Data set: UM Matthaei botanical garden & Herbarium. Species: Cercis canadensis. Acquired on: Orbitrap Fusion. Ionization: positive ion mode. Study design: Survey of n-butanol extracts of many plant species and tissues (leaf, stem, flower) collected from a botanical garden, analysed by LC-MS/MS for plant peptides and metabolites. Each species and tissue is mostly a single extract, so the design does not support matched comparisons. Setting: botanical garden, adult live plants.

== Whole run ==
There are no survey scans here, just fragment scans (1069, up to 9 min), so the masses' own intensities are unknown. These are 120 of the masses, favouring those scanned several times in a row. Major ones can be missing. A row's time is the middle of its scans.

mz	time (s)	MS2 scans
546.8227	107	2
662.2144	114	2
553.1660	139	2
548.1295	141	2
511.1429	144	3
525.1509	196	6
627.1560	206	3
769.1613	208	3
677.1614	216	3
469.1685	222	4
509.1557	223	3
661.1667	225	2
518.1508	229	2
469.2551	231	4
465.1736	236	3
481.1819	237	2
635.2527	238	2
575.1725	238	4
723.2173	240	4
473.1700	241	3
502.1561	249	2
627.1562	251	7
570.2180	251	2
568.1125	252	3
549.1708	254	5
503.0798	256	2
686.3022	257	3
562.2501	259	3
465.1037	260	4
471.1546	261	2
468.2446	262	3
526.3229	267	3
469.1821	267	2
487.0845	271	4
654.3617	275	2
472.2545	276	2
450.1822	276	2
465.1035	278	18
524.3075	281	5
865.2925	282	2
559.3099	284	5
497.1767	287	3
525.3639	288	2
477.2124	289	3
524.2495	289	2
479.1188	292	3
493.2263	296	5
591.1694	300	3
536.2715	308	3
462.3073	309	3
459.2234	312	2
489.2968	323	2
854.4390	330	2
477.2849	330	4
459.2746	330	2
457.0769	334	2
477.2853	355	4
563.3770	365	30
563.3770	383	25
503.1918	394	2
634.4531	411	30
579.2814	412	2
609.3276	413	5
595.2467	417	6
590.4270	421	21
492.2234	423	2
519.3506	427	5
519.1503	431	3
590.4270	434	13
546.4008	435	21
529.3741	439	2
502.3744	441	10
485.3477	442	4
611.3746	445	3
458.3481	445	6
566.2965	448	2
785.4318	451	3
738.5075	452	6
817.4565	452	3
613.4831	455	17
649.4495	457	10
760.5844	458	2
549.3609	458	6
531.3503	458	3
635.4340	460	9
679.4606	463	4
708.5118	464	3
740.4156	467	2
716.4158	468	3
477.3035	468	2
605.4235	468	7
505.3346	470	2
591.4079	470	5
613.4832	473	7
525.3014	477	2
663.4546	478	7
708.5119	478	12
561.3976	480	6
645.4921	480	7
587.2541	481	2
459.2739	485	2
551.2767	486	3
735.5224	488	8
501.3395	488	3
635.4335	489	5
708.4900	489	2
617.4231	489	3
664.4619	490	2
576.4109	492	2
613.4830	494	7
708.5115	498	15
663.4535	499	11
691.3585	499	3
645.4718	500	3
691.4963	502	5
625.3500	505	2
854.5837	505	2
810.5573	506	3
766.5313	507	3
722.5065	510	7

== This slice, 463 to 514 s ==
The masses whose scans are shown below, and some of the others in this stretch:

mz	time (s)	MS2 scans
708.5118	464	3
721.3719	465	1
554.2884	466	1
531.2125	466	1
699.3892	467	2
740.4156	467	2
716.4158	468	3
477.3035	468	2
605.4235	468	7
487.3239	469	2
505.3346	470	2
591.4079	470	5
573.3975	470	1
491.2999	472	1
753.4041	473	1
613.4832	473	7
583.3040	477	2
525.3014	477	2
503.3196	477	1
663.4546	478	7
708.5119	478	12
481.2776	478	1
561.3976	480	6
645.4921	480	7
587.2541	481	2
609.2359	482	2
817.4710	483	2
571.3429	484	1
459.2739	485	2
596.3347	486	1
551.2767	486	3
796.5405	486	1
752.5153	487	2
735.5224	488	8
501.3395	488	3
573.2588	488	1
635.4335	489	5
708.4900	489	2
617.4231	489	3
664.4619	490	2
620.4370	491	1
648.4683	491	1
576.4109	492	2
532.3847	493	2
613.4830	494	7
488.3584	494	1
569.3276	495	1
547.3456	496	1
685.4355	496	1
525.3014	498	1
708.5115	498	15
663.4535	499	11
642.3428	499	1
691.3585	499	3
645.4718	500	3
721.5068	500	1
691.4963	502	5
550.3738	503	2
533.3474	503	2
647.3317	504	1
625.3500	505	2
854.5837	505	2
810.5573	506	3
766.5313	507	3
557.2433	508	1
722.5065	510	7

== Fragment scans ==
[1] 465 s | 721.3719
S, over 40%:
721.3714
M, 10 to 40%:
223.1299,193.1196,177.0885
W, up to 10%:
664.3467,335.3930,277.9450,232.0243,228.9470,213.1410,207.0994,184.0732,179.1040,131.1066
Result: C43H54NaO8+; most likely C43H54O8 as [M+Na]+. No structure assigned. Likely class: Benzene and substituted derivatives. This ion alone may not settle the call.
Fragment ions:
131.1066 C7H15O2+
177.0885 C9H14NaO2+
179.1040 C9H16NaO2+
193.1196 C10H18NaO2+
207.0994 C10H16NaO3+
223.1299 C11H20NaO3+
721.3714 precursor

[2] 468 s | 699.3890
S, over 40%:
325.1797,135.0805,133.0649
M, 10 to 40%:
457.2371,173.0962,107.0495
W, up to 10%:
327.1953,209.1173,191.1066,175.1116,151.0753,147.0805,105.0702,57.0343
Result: Comes out with scan 1, and the two masses fit one molecule, C43H54O8, as [M+Na]+ there and [M+H]+ here. [M+H]+ of C43H54O8; a weak lead is CCCCOCC(O)COc1ccc(C(C)(C)c2ccc(OCC(O)COc3ccc(C(C)(C)c4ccc(OCC5CO5)cc4)cc3)cc2)cc1 or something close to it. Likely class: Benzene and substituted derivatives.
Ranked candidates for C43H54O8 [M+H]+:
CCCCOCC(O)COc1ccc(C(C)(C)c2ccc(OCC(O)COc3ccc(C(C)(C)c4ccc(OCC5CO5)cc4)cc3)cc2)cc1 0.40
CC(C)COCC(O)COc1ccc(C(C)(C)c2ccc(OCC(O)COc3ccc(C(C)(C)c4ccc(OCC5CO5)cc4)cc3)cc2)cc1 0.12
other 0.48
Fragment ions:
57.0343 C3H5O+
105.0702 C8H9+
107.0495 C7H7O+
133.0649 C9H9O+
135.0805 C9H11O+
147.0805 C10H11O+
173.0962 C12H13O+
175.1116 C12H15O+
191.1066 C12H15O2+
209.1173 C12H17O3+
325.1797 C21H25O3+
327.1953 C21H27O3+
457.2371 C30H33O4+

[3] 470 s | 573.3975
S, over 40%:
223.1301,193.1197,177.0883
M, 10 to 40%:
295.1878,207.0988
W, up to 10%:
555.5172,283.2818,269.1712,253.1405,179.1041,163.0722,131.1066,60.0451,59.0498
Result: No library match. Formula: undetermined.

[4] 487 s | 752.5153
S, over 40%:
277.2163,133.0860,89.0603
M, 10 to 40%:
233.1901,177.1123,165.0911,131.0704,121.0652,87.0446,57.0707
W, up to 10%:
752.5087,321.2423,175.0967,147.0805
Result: C38H74NO13+; most likely C38H70O13 as [M+NH4]+. No structure assigned.
Ranked candidates for C38H70O13 [M+NH4]+:
CC(C)(C)CC(C)(C)c1ccc(OCCOCCOCCOCCOCCOCCOCCOCCOCCOCCOCCOCCO)cc1 0.48
CCCCCCCCc1ccc(OCCOCCOCCOCCOCCOCCOCCOCCOCCOCCOCCOCCO)cc1 0.12
other 0.40
Fragment ions:
57.0707 C4H9+
87.0446 C4H7O2+
89.0603 C4H9O2+
121.0652 C8H9O+
131.0704 C6H11O3+
133.0860 C6H13O3+
147.0805 C10H11O+
165.0911 C10H13O2+
175.0967 C8H15O4+
177.1123 C8H17O4+
233.1901 C16H25O+
277.2163 C18H29O2+
321.2423 C20H33O3+
752.5087 precursor

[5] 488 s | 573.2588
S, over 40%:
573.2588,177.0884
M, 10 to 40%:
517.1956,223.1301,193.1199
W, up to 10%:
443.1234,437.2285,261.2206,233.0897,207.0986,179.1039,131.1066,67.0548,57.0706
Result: C29H43NaO8P+; most likely C29H43O8P as [M+Na]+. No structure assigned. This ion alone may not settle the call.
Fragment ions:
57.0706 C4H9+
67.0548 C5H7+
131.1066 C7H15O2+
177.0884 C9H14NaO2+
179.1039 C9H16NaO2+
193.1199 C10H18NaO2+
207.0986 C10H16NaO3+
223.1301 C11H20NaO3+
443.1234 C21H25NaO7P+
517.1956 C25H35NaO8P+ (C4H8 lost)
573.2588 precursor

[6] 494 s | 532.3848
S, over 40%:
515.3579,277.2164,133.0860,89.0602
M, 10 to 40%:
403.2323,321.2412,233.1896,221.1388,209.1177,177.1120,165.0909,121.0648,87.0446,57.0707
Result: Likely CC(C)(C)CC(C)(C)c1ccc(OCCOCCOCCOCCOCCOCCOCCO)cc1 (C28H50O8, [M+NH4]+). Likely class: Benzene and substituted derivatives.
Ranked candidates for C28H50O8 [M+NH4]+:
CC(C)(C)CC(C)(C)c1ccc(OCCOCCOCCOCCOCCOCCOCCO)cc1 0.77
other 0.23
Fragment ions:
57.0707 C4H9+ (piece *C(C)(C)C)
87.0446 C4H7O2+
121.0648 C8H9O+
165.0909 C10H13O2+
209.1177 C12H17O3+
233.1896 C16H25O+ (piece *CCOc1ccc(C(C)(C)CC(C)(C)C)cc1)
277.2164 C18H29O2+ (piece *CCOCCOc1ccc(C(C)(C)CC(C)(C)C)cc1)
403.2323 C20H35O8+ (piece *c1ccc(OCCOCCOCCOCCOCCOCCOCCO)cc1)
515.3579 C28H51O8+ (NH3 lost)

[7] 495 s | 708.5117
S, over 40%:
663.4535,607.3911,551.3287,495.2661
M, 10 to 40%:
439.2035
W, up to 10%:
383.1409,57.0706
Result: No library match. Ranked ion formulas (unconfirmed): C44H71NO4P+ 0.12. Precursor loses C2H7N to 663.4535.

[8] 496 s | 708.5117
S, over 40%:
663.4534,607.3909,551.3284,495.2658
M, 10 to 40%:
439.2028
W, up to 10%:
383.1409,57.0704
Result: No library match. Ranked ion formulas (unconfirmed): C44H71NO4P+ 0.11. Precursor loses C2H7N to 663.4534.

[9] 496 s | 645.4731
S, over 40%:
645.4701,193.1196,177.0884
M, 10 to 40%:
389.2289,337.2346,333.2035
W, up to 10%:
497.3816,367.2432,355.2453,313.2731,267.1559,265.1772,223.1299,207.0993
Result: Tentative composition C37H66NaO7+. This scan alone may not settle the call.
Fragment ions:
177.0884 C9H14NaO2+
193.1196 C10H18NaO2+
207.0993 C10H16NaO3+
223.1299 C11H20NaO3+
265.1772 C14H26NaO3+
333.2035 C18H30NaO4+
337.2346 C18H34NaO4+
389.2289 C21H34NaO5+
497.3816 C27H54NaO6+
645.4701 precursor

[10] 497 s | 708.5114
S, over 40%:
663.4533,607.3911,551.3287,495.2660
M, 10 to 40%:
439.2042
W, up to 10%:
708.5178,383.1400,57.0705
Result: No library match. Ranked ion formulas (unconfirmed): C44H71NO4P+ 0.09. Precursor loses C2H7N to 663.4533.

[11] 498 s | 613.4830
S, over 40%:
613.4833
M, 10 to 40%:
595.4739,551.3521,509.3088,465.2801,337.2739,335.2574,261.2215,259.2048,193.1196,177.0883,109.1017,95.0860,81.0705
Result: The ion is C39H65O5+. Likely class: Glycerolipids.
Fragment ions:
81.0705 C6H9+
95.0860 C7H11+
109.1017 C8H13+
261.2215 C18H29O+
335.2574 C21H35O3+
337.2739 C21H37O3+
595.4739 C39H63O4+ (H2O lost)
613.4833 precursor

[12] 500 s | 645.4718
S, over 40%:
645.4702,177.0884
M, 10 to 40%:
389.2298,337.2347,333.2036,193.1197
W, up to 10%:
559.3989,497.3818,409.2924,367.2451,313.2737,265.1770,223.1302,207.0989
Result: C37H66NaO7+; most likely C37H66O7 as [M+Na]+. No structure assigned. This scan alone may not settle the call.
Fragment ions:
177.0884 C9H14NaO2+
193.1197 C10H18NaO2+
207.0989 C10H16NaO3+
223.1302 C11H20NaO3+
265.1770 C14H26NaO3+
313.2737 C19H37O3+
333.2036 C18H30NaO4+
337.2347 C18H34NaO4+
367.2451 C19H36NaO5+
389.2298 C21H34NaO5+
497.3818 C27H54NaO6+
645.4702 precursor

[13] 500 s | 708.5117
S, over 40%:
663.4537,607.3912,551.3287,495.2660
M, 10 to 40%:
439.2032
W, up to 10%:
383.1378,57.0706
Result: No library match. Ranked ion formulas (unconfirmed): C44H71NO4P+ 0.10. Precursor loses C2H7N to 663.4537.

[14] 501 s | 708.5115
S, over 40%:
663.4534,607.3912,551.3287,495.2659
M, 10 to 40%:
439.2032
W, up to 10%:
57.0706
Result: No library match. Ranked ion formulas (unconfirmed): C44H71NO4P+ 0.10. Precursor loses C2H7N to 663.4534.

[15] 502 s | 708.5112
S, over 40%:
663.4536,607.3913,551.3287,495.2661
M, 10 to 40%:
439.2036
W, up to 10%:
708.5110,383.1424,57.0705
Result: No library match. Ranked ion formulas (unconfirmed): C44H71NO4P+ 0.11. Precursor loses C2H7N to 663.4536.

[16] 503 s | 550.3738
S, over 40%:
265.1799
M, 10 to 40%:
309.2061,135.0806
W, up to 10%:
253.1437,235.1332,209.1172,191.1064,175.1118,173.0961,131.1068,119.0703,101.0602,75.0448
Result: [M+NH4]+ of C31H48O7; best candidate, uncertain: CCCCOCCOCC(O)COc1ccc(C(C)(C)c2ccc(OCC(O)COCCCC)cc2)cc1. Likely class: Benzene and substituted derivatives.
Ranked candidates for C31H48O7 [M+NH4]+:
CCCCOCCOCC(O)COc1ccc(C(C)(C)c2ccc(OCC(O)COCCCC)cc2)cc1 0.65
CC(C)COCCOCC(O)COc1ccc(C(C)(C)c2ccc(OCC(O)COCC(C)C)cc2)cc1 (in silico) 0.03
other 0.32
Fragment ions:
131.1068 C7H15O2+
135.0806 C9H11O+
173.0961 C12H13O+
253.1437 C14H21O4+
265.1799 C16H25O3+
309.2061 C18H29O4+

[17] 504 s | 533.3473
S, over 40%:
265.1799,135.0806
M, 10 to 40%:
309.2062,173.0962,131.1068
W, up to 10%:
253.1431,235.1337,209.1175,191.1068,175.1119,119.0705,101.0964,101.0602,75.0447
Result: Elutes with scan 16, and together they fit one molecule, C31H48O7, as [M+NH4]+ there and [M+H]+ here. Likely CCCCOCCOCC(O)COc1ccc(C(C)(C)c2ccc(OCC(O)COCCCC)cc2)cc1 (C31H48O7, [M+H]+).
Ranked candidates for C31H48O7 [M+H]+:
CCCCOCCOCC(O)COc1ccc(C(C)(C)c2ccc(OCC(O)COCCCC)cc2)cc1 0.74
other 0.26
Fragment ions:
75.0447 C3H7O2+
131.1068 C7H15O2+
135.0806 C9H11O+
173.0962 C12H13O+
175.1119 C12H15O+
253.1431 C14H21O4+
265.1799 C16H25O3+ (piece *C(C)(C)c1ccc(OCC(O)COCCCC)cc1)
309.2062 C18H29O4+ (piece *C(C)(C)c1ccc(OCC(O)COCCOCCCC)cc1)

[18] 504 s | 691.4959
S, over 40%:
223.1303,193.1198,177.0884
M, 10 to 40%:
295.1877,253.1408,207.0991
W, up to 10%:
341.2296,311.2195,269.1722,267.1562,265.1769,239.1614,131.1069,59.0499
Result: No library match. Formula: undetermined.

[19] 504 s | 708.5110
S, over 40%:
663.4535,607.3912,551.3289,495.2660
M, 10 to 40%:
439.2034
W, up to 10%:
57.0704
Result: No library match. Ranked ion formulas (unconfirmed): C44H71NO4P+ 0.11. Precursor loses C2H7N to 663.4535.

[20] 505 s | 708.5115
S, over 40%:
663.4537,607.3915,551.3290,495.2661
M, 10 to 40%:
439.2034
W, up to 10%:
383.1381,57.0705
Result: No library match. Ranked ion formulas (unconfirmed): C44H71NO4P+ 0.10. Precursor loses C2H7N to 663.4537.

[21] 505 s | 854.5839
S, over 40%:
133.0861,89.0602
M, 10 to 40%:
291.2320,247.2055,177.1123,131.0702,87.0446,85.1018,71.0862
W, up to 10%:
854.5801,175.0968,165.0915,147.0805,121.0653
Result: [M+NH4]+ of C43H80O15; a weak lead is CCCCCCCCCc1ccc(OCCOCCOCCOCCOCCOCCOCCOCCOCCOCCOCCOCCOCCOCCO)cc1 or something close to it. Likely class: Phenol ethers.
Ranked candidates for C43H80O15 [M+NH4]+:
CCCCCCCCCc1ccc(OCCOCCOCCOCCOCCOCCOCCOCCOCCOCCOCCOCCOCCOCCO)cc1 0.33
CCC(C)CCC(CC)c1ccc(OCCOCCOCCOCCOCCOCCOCCOCCOCCOCCOCCOCCOCCOCCO)cc1 0.06
CCCCCCC(C)(C)c1ccc(OCCOCCOCCOCCOCCOCCOCCOCCOCCOCCOCCOCCOCCOCCO)cc1 0.04
other 0.57
Fragment ions:
71.0862 C5H11+
85.1018 C6H13+
87.0446 C4H7O2+
89.0602 C4H9O2+
121.0653 C8H9O+
131.0702 C6H11O3+
133.0861 C6H13O3+
147.0805 C10H11O+
165.0915 C10H13O2+
175.0968 C8H15O4+
177.1123 C8H17O4+
247.2055 C17H27O+
291.2320 C19H31O2+
854.5801 precursor

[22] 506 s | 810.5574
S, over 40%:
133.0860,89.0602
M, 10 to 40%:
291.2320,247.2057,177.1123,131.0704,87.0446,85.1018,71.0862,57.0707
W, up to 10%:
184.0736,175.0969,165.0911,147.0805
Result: [M+NH4]+ of C41H76O14; a weak lead is CCCCCCCCCc1ccc(OCCOCCOCCOCCOCCOCCOCCOCCOCCOCCOCCOCCOCCO)cc1 or something close to it.
Ranked candidates for C41H76O14 [M+NH4]+:
CCCCCCCCCc1ccc(OCCOCCOCCOCCOCCOCCOCCOCCOCCOCCOCCOCCOCCO)cc1 0.23
CCCCCCC(C)(C)c1ccc(OCCOCCOCCOCCOCCOCCOCCOCCOCCOCCOCCOCCOCCO)cc1 0.05
CCC(C)CCC(CC)c1ccc(OCCOCCOCCOCCOCCOCCOCCOCCOCCOCCOCCOCCOCCO)cc1 0.05
CCCCCC(C)(CC)c1ccc(OCCOCCOCCOCCOCCOCCOCCOCCOCCOCCOCCOCCOCCO)cc1 0.03
other 0.64
Fragment ions:
57.0707 C4H9+
71.0862 C5H11+
85.1018 C6H13+
87.0446 C4H7O2+
89.0602 C4H9O2+
131.0704 C6H11O3+
133.0860 C6H13O3+
147.0805 C10H11O+
165.0911 C10H13O2+
175.0969 C8H15O4+
177.1123 C8H17O4+
247.2057 C17H27O+
291.2320 C19H31O2+

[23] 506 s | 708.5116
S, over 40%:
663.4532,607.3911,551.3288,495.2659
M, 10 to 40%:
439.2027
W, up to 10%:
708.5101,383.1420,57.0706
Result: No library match. Ranked ion formulas (unconfirmed): C44H71NO4P+ 0.10. Precursor loses C2H7N to 663.4532.

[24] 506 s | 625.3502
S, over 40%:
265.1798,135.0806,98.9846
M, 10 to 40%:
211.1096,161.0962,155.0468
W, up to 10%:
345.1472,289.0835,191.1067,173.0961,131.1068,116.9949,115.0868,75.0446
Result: Tentative composition C33H54O9P+.
Fragment ions:
75.0446 C3H7O2+
98.9846 H4O4P+
131.1068 C7H15O2+
135.0806 C9H11O+
155.0468 C4H12O4P+
161.0962 C11H13O+
191.1067 C12H15O2+
211.1096 C8H20O4P+
265.1798 C16H25O3+

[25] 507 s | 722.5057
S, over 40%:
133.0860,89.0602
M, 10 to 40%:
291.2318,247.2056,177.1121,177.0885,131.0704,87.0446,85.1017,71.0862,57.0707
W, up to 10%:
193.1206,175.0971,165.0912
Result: [M+NH4]+ of C37H68O12; a weak lead is CCCCCCCCCc1ccc(OCCOCCOCCOCCOCCOCCOCCOCCOCCOCCOCCO)cc1 or something close to it.
Ranked candidates for C37H68O12 [M+NH4]+:
CCCCCCCCCc1ccc(OCCOCCOCCOCCOCCOCCOCCOCCOCCOCCOCCO)cc1 0.37
CCCCCCC(C)(C)c1ccc(OCCOCCOCCOCCOCCOCCOCCOCCOCCOCCOCCO)cc1 0.11
CCC(C)CCC(CC)c1ccc(OCCOCCOCCOCCOCCOCCOCCOCCOCCOCCOCCO)cc1 0.06
other 0.46
Fragment ions:
57.0707 C4H9+
71.0862 C5H11+
85.1017 C6H13+
87.0446 C4H7O2+
89.0602 C4H9O2+
131.0704 C6H11O3+
133.0860 C6H13O3+
165.0912 C10H13O2+
175.0971 C8H15O4+
177.1121 C8H17O4+
247.2056 C17H27O+
291.2318 C19H31O2+

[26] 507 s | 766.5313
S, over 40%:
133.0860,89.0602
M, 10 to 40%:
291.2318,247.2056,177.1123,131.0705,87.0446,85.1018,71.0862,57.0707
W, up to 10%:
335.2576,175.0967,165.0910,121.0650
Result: [M+NH4]+ of C39H72O13; a weak lead is CCCCCCCCCc1ccc(OCCOCCOCCOCCOCCOCCOCCOCCOCCOCCOCCOCCO)cc1 or something close to it.
Ranked candidates for C39H72O13 [M+NH4]+:
CCCCCCCCCc1ccc(OCCOCCOCCOCCOCCOCCOCCOCCOCCOCCOCCOCCO)cc1 0.33
CCCCCCC(C)(C)c1ccc(OCCOCCOCCOCCOCCOCCOCCOCCOCCOCCOCCOCCO)cc1 0.04
other 0.63
Fragment ions:
57.0707 C4H9+
71.0862 C5H11+
85.1018 C6H13+
87.0446 C4H7O2+
89.0602 C4H9O2+
121.0650 C8H9O+
131.0705 C6H11O3+
133.0860 C6H13O3+
165.0910 C10H13O2+
175.0967 C8H15O4+
177.1123 C8H17O4+
247.2056 C17H27O+
291.2318 C19H31O2+
335.2576 C21H35O3+

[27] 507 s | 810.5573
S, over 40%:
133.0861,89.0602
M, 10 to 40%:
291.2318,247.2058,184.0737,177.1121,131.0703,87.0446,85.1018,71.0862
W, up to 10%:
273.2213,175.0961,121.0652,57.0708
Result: [M+NH4]+ of C41H76O14; a weak lead is CCCCCCCCCc1ccc(OCCOCCOCCOCCOCCOCCOCCOCCOCCOCCOCCOCCOCCO)cc1 or something close to it.
Ranked candidates for C41H76O14 [M+NH4]+:
CCCCCCCCCc1ccc(OCCOCCOCCOCCOCCOCCOCCOCCOCCOCCOCCOCCOCCO)cc1 0.23
CCCCCCC(C)(C)c1ccc(OCCOCCOCCOCCOCCOCCOCCOCCOCCOCCOCCOCCOCCO)cc1 0.05
CCC(C)CCC(CC)c1ccc(OCCOCCOCCOCCOCCOCCOCCOCCOCCOCCOCCOCCOCCO)cc1 0.05
CCCCCC(C)(CC)c1ccc(OCCOCCOCCOCCOCCOCCOCCOCCOCCOCCOCCOCCOCCO)cc1 0.03
other 0.64
Fragment ions:
57.0708 C4H9+
71.0862 C5H11+
85.1018 C6H13+
87.0446 C4H7O2+
89.0602 C4H9O2+
121.0652 C8H9O+
131.0703 C6H11O3+
133.0861 C6H13O3+
175.0961 C8H15O4+
177.1121 C8H17O4+
247.2058 C17H27O+
273.2213 C19H29O+
291.2318 C19H31O2+

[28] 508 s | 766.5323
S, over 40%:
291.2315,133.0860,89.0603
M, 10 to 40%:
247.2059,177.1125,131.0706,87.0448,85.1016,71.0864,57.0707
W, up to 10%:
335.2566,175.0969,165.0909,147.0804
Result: [M+NH4]+ of C39H72O13; a weak lead is CCCCCCCCCc1ccc(OCCOCCOCCOCCOCCOCCOCCOCCOCCOCCOCCOCCO)cc1 or something close to it. Likely class: Phenol ethers.
Ranked candidates for C39H72O13 [M+NH4]+:
CCCCCCCCCc1ccc(OCCOCCOCCOCCOCCOCCOCCOCCOCCOCCOCCOCCO)cc1 0.34
CCCCCCC(C)(C)c1ccc(OCCOCCOCCOCCOCCOCCOCCOCCOCCOCCOCCOCCO)cc1 0.10
CCC(C)CCC(CC)c1ccc(OCCOCCOCCOCCOCCOCCOCCOCCOCCOCCOCCOCCO)cc1 0.06
CCCCC(CCCC)c1ccc(OCCOCCOCCOCCOCCOCCOCCOCCOCCOCCOCCOCCO)cc1 0.03
other 0.47
Fragment ions:
57.0707 C4H9+
71.0864 C5H11+
85.1016 C6H13+
87.0448 C4H7O2+
89.0603 C4H9O2+
131.0706 C6H11O3+
133.0860 C6H13O3+
147.0804 C10H11O+
165.0909 C10H13O2+
175.0969 C8H15O4+
177.1125 C8H17O4+
247.2059 C17H27O+
291.2315 C19H31O2+

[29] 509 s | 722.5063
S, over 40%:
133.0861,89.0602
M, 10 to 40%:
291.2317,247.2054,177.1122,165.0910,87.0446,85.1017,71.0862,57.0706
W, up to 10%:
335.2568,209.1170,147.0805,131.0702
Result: [M+NH4]+ of C37H68O12; a weak lead is CCCCCCCCCc1ccc(OCCOCCOCCOCCOCCOCCOCCOCCOCCOCCOCCO)cc1 or something close to it. Likely class: Phenol ethers.
Ranked candidates for C37H68O12 [M+NH4]+:
CCCCCCCCCc1ccc(OCCOCCOCCOCCOCCOCCOCCOCCOCCOCCOCCO)cc1 0.37
CCCCCCC(C)(C)c1ccc(OCCOCCOCCOCCOCCOCCOCCOCCOCCOCCOCCO)cc1 0.11
CCC(C)CCC(CC)c1ccc(OCCOCCOCCOCCOCCOCCOCCOCCOCCOCCOCCO)cc1 0.06
other 0.46
Fragment ions:
57.0706 C4H9+
71.0862 C5H11+
85.1017 C6H13+
87.0446 C4H7O2+
89.0602 C4H9O2+
131.0702 C6H11O3+
133.0861 C6H13O3+
147.0805 C10H11O+
165.0910 C10H13O2+
177.1122 C8H17O4+
209.1170 C12H17O3+
247.2054 C17H27O+
291.2317 C19H31O2+

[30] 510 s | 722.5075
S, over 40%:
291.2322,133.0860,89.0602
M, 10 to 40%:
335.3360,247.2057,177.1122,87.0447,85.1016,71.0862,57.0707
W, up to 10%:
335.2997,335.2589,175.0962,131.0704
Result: [M+NH4]+ of C37H68O12; a weak lead is CCCCCCCCCc1ccc(OCCOCCOCCOCCOCCOCCOCCOCCOCCOCCOCCO)cc1 or something close to it. Likely class: Phenol ethers.
Ranked candidates for C37H68O12 [M+NH4]+:
CCCCCCCCCc1ccc(OCCOCCOCCOCCOCCOCCOCCOCCOCCOCCOCCO)cc1 0.37
CCCCCCC(C)(C)c1ccc(OCCOCCOCCOCCOCCOCCOCCOCCOCCOCCOCCO)cc1 0.11
CCC(C)CCC(CC)c1ccc(OCCOCCOCCOCCOCCOCCOCCOCCOCCOCCOCCO)cc1 0.06
other 0.46
Fragment ions:
57.0707 C4H9+
71.0862 C5H11+
85.1016 C6H13+
87.0447 C4H7O2+
89.0602 C4H9O2+
131.0704 C6H11O3+
133.0860 C6H13O3+
175.0962 C8H15O4+
177.1122 C8H17O4+
247.2057 C17H27O+
291.2322 C19H31O2+
335.2589 C21H35O3+

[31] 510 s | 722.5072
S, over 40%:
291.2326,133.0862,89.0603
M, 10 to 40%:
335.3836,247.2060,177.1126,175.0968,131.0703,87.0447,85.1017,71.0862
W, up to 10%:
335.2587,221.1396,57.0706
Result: [M+NH4]+ of C37H68O12; a weak lead is CCCCCCCCCc1ccc(OCCOCCOCCOCCOCCOCCOCCOCCOCCOCCOCCO)cc1 or something close to it. Likely class: Phenol ethers.
Ranked candidates for C37H68O12 [M+NH4]+:
CCCCCCCCCc1ccc(OCCOCCOCCOCCOCCOCCOCCOCCOCCOCCOCCO)cc1 0.37
CCCCCCC(C)(C)c1ccc(OCCOCCOCCOCCOCCOCCOCCOCCOCCOCCOCCO)cc1 0.11
CCC(C)CCC(CC)c1ccc(OCCOCCOCCOCCOCCOCCOCCOCCOCCOCCOCCO)cc1 0.06
other 0.46
Fragment ions:
57.0706 C4H9+
71.0862 C5H11+
85.1017 C6H13+
87.0447 C4H7O2+
89.0603 C4H9O2+
131.0703 C6H11O3+
133.0862 C6H13O3+
175.0968 C8H15O4+
177.1126 C8H17O4+
221.1396 C10H21O5+
247.2060 C17H27O+
291.2326 C19H31O2+
335.2587 C21H35O3+

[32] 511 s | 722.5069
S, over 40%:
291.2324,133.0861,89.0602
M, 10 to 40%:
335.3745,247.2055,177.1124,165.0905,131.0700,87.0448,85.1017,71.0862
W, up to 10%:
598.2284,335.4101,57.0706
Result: [M+NH4]+ of C37H68O12; a weak lead is CCCCCCCCCc1ccc(OCCOCCOCCOCCOCCOCCOCCOCCOCCOCCOCCO)cc1 or something close to it.
Ranked candidates for C37H68O12 [M+NH4]+:
CCCCCCCCCc1ccc(OCCOCCOCCOCCOCCOCCOCCOCCOCCOCCOCCO)cc1 0.37
CCCCCCC(C)(C)c1ccc(OCCOCCOCCOCCOCCOCCOCCOCCOCCOCCOCCO)cc1 0.11
CCC(C)CCC(CC)c1ccc(OCCOCCOCCOCCOCCOCCOCCOCCOCCOCCOCCO)cc1 0.06
other 0.46
Fragment ions:
57.0706 C4H9+
71.0862 C5H11+
85.1017 C6H13+
87.0448 C4H7O2+
89.0602 C4H9O2+
131.0700 C6H11O3+
133.0861 C6H13O3+
165.0905 C10H13O2+
177.1124 C8H17O4+
247.2055 C17H27O+
291.2324 C19H31O2+

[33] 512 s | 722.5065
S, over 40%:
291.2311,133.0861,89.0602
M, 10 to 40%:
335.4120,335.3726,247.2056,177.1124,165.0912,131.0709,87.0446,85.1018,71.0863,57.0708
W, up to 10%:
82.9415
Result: [M+NH4]+ of C37H68O12; a weak lead is CCCCCCCCCc1ccc(OCCOCCOCCOCCOCCOCCOCCOCCOCCOCCOCCO)cc1 or something close to it. Likely class: Phenol ethers.
Ranked candidates for C37H68O12 [M+NH4]+:
CCCCCCCCCc1ccc(OCCOCCOCCOCCOCCOCCOCCOCCOCCOCCOCCO)cc1 0.37
CCCCCCC(C)(C)c1ccc(OCCOCCOCCOCCOCCOCCOCCOCCOCCOCCOCCO)cc1 0.11
CCC(C)CCC(CC)c1ccc(OCCOCCOCCOCCOCCOCCOCCOCCOCCOCCOCCO)cc1 0.06
other 0.46
Fragment ions:
57.0708 C4H9+
71.0863 C5H11+
85.1018 C6H13+
87.0446 C4H7O2+
89.0602 C4H9O2+
131.0709 C6H11O3+
133.0861 C6H13O3+
165.0912 C10H13O2+
177.1124 C8H17O4+
247.2056 C17H27O+
291.2311 C19H31O2+

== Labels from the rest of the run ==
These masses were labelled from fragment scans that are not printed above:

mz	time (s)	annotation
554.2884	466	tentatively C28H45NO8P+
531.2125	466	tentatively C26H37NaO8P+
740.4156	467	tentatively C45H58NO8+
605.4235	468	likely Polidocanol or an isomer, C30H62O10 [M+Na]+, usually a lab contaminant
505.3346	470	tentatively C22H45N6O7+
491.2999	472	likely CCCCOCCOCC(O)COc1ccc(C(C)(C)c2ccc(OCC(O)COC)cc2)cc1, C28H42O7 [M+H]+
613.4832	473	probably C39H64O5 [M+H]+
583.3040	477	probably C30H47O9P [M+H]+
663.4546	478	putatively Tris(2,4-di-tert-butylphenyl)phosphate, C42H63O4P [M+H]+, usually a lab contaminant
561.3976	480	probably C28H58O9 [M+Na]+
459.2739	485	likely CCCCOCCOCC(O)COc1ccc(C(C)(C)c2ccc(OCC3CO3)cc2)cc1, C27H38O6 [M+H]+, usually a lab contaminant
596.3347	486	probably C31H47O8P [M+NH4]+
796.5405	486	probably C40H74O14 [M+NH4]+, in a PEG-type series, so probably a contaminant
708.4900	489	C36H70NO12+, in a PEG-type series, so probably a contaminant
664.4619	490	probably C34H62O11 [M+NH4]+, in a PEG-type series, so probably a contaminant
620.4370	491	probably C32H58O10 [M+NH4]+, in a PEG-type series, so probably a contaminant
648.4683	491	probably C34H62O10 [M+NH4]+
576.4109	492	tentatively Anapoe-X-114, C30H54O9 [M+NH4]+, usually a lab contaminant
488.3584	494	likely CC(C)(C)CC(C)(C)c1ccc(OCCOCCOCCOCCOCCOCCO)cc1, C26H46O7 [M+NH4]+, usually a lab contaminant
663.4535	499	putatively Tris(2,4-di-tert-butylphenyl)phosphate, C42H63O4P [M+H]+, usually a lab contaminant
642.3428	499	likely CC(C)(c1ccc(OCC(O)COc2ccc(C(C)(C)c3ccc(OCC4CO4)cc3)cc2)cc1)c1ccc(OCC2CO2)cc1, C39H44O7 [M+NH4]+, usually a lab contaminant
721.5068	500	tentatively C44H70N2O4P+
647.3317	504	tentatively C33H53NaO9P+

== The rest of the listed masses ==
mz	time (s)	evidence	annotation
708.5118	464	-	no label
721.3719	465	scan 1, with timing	probably [M+Na]+ of the molecule that gives 699.3892 (C43H54O8)
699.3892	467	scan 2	tentatively CCCCOCC(O)COc1ccc(C(C)(C)c2ccc(OCC(O)COc3ccc(C(C)(C)c4ccc(OCC5CO5)cc4)cc3)cc2)cc1 or an isomer, C43H54O8 [M+H]+
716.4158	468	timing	probably [M+NH4]+ of the molecule that gives 699.3892 (C43H54O8)
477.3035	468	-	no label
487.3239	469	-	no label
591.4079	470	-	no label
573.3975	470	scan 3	no label
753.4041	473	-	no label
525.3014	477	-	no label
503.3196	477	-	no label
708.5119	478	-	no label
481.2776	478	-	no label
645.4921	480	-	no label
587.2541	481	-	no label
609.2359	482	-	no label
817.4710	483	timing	probably [M+K]+ of the molecule that gives 796.5405 (C40H74O14), in a PEG-type series, so probably a contaminant
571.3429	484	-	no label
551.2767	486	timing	probably [M+H]+ of the molecule that gives 573.2588 (C29H43O8P)
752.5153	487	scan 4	probably C38H70O13 [M+NH4]+, in a PEG-type series, so probably a contaminant
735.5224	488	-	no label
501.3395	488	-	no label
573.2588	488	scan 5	probably C29H43O8P [M+Na]+
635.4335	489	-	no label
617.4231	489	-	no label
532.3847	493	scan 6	likely CC(C)(C)CC(C)(C)c1ccc(OCCOCCOCCOCCOCCOCCOCCO)cc1, C28H50O8 [M+NH4]+, usually a lab contaminant
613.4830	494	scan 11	C39H65O5+
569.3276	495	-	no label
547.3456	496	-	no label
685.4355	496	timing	probably [M+Na]+ of the molecule that gives 663.4535 (putatively Tris(2,4-di-tert-butylphenyl)phosphate), usually a lab contaminant
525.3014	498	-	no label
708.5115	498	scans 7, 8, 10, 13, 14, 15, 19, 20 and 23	no label
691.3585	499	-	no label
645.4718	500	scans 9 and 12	probably C37H66O7 [M+Na]+
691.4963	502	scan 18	no label
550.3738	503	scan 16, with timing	probably [M+NH4]+ of the molecule that gives 533.3474 (C31H48O7), usually a lab contaminant
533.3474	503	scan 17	likely CCCCOCCOCC(O)COc1ccc(C(C)(C)c2ccc(OCC(O)COCCCC)cc2)cc1, C31H48O7 [M+H]+, usually a lab contaminant
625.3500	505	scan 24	tentatively C33H54O9P+
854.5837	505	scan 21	tentatively CCCCCCCCCc1ccc(OCCOCCOCCOCCOCCOCCOCCOCCOCCOCCOCCOCCOCCOCCO)cc1 or an isomer, C43H80O15 [M+NH4]+, usually a lab contaminant
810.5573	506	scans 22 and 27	tentatively CCCCCCCCCc1ccc(OCCOCCOCCOCCOCCOCCOCCOCCOCCOCCOCCOCCOCCO)cc1 or an isomer, C41H76O14 [M+NH4]+, usually a lab contaminant
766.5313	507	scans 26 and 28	tentatively CCCCCCCCCc1ccc(OCCOCCOCCOCCOCCOCCOCCOCCOCCOCCOCCOCCO)cc1 or an isomer, C39H72O13 [M+NH4]+, usually a lab contaminant
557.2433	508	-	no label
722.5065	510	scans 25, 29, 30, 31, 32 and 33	tentatively CCCCCCCCCc1ccc(OCCOCCOCCOCCOCCOCCOCCOCCOCCOCCOCCO)cc1 or an isomer, C37H68O12 [M+NH4]+, usually a lab contaminant

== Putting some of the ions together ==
- At 467 s, 3 masses probably come from one molecule, tentatively CCCCOCC(O)COc1ccc(C(C)(C)c2ccc(OCC(O)COc3ccc(C(C)(C)c4ccc(OCC5CO5)cc4)cc3)cc2)cc1 or an isomer (C43H54O8): 699.3892 [M+H]+, 721.3719 [M+Na]+ and 716.4158 [M+NH4]+.
- At 486 s, 2 masses probably come from one molecule, C40H74O14, in a PEG-type series, so probably a contaminant: 796.5405 [M+NH4]+ and 817.4710 [M+K]+.
- At 488 s, 2 masses probably come from one molecule, C29H43O8P: 573.2588 [M+Na]+ and 551.2767 [M+H]+.
- At 499 s, 2 masses probably come from one molecule, putatively Tris(2,4-di-tert-butylphenyl)phosphate (C42H63O4P), usually a lab contaminant: 663.4535 [M+H]+ and 685.4355 [M+Na]+.
- At 503 s, 2 masses probably come from one molecule, likely CCCCOCCOCC(O)COc1ccc(C(C)(C)c2ccc(OCC(O)COCCCC)cc2)cc1 (C31H48O7), usually a lab contaminant: 533.3474 [M+H]+ and 550.3738 [M+NH4]+.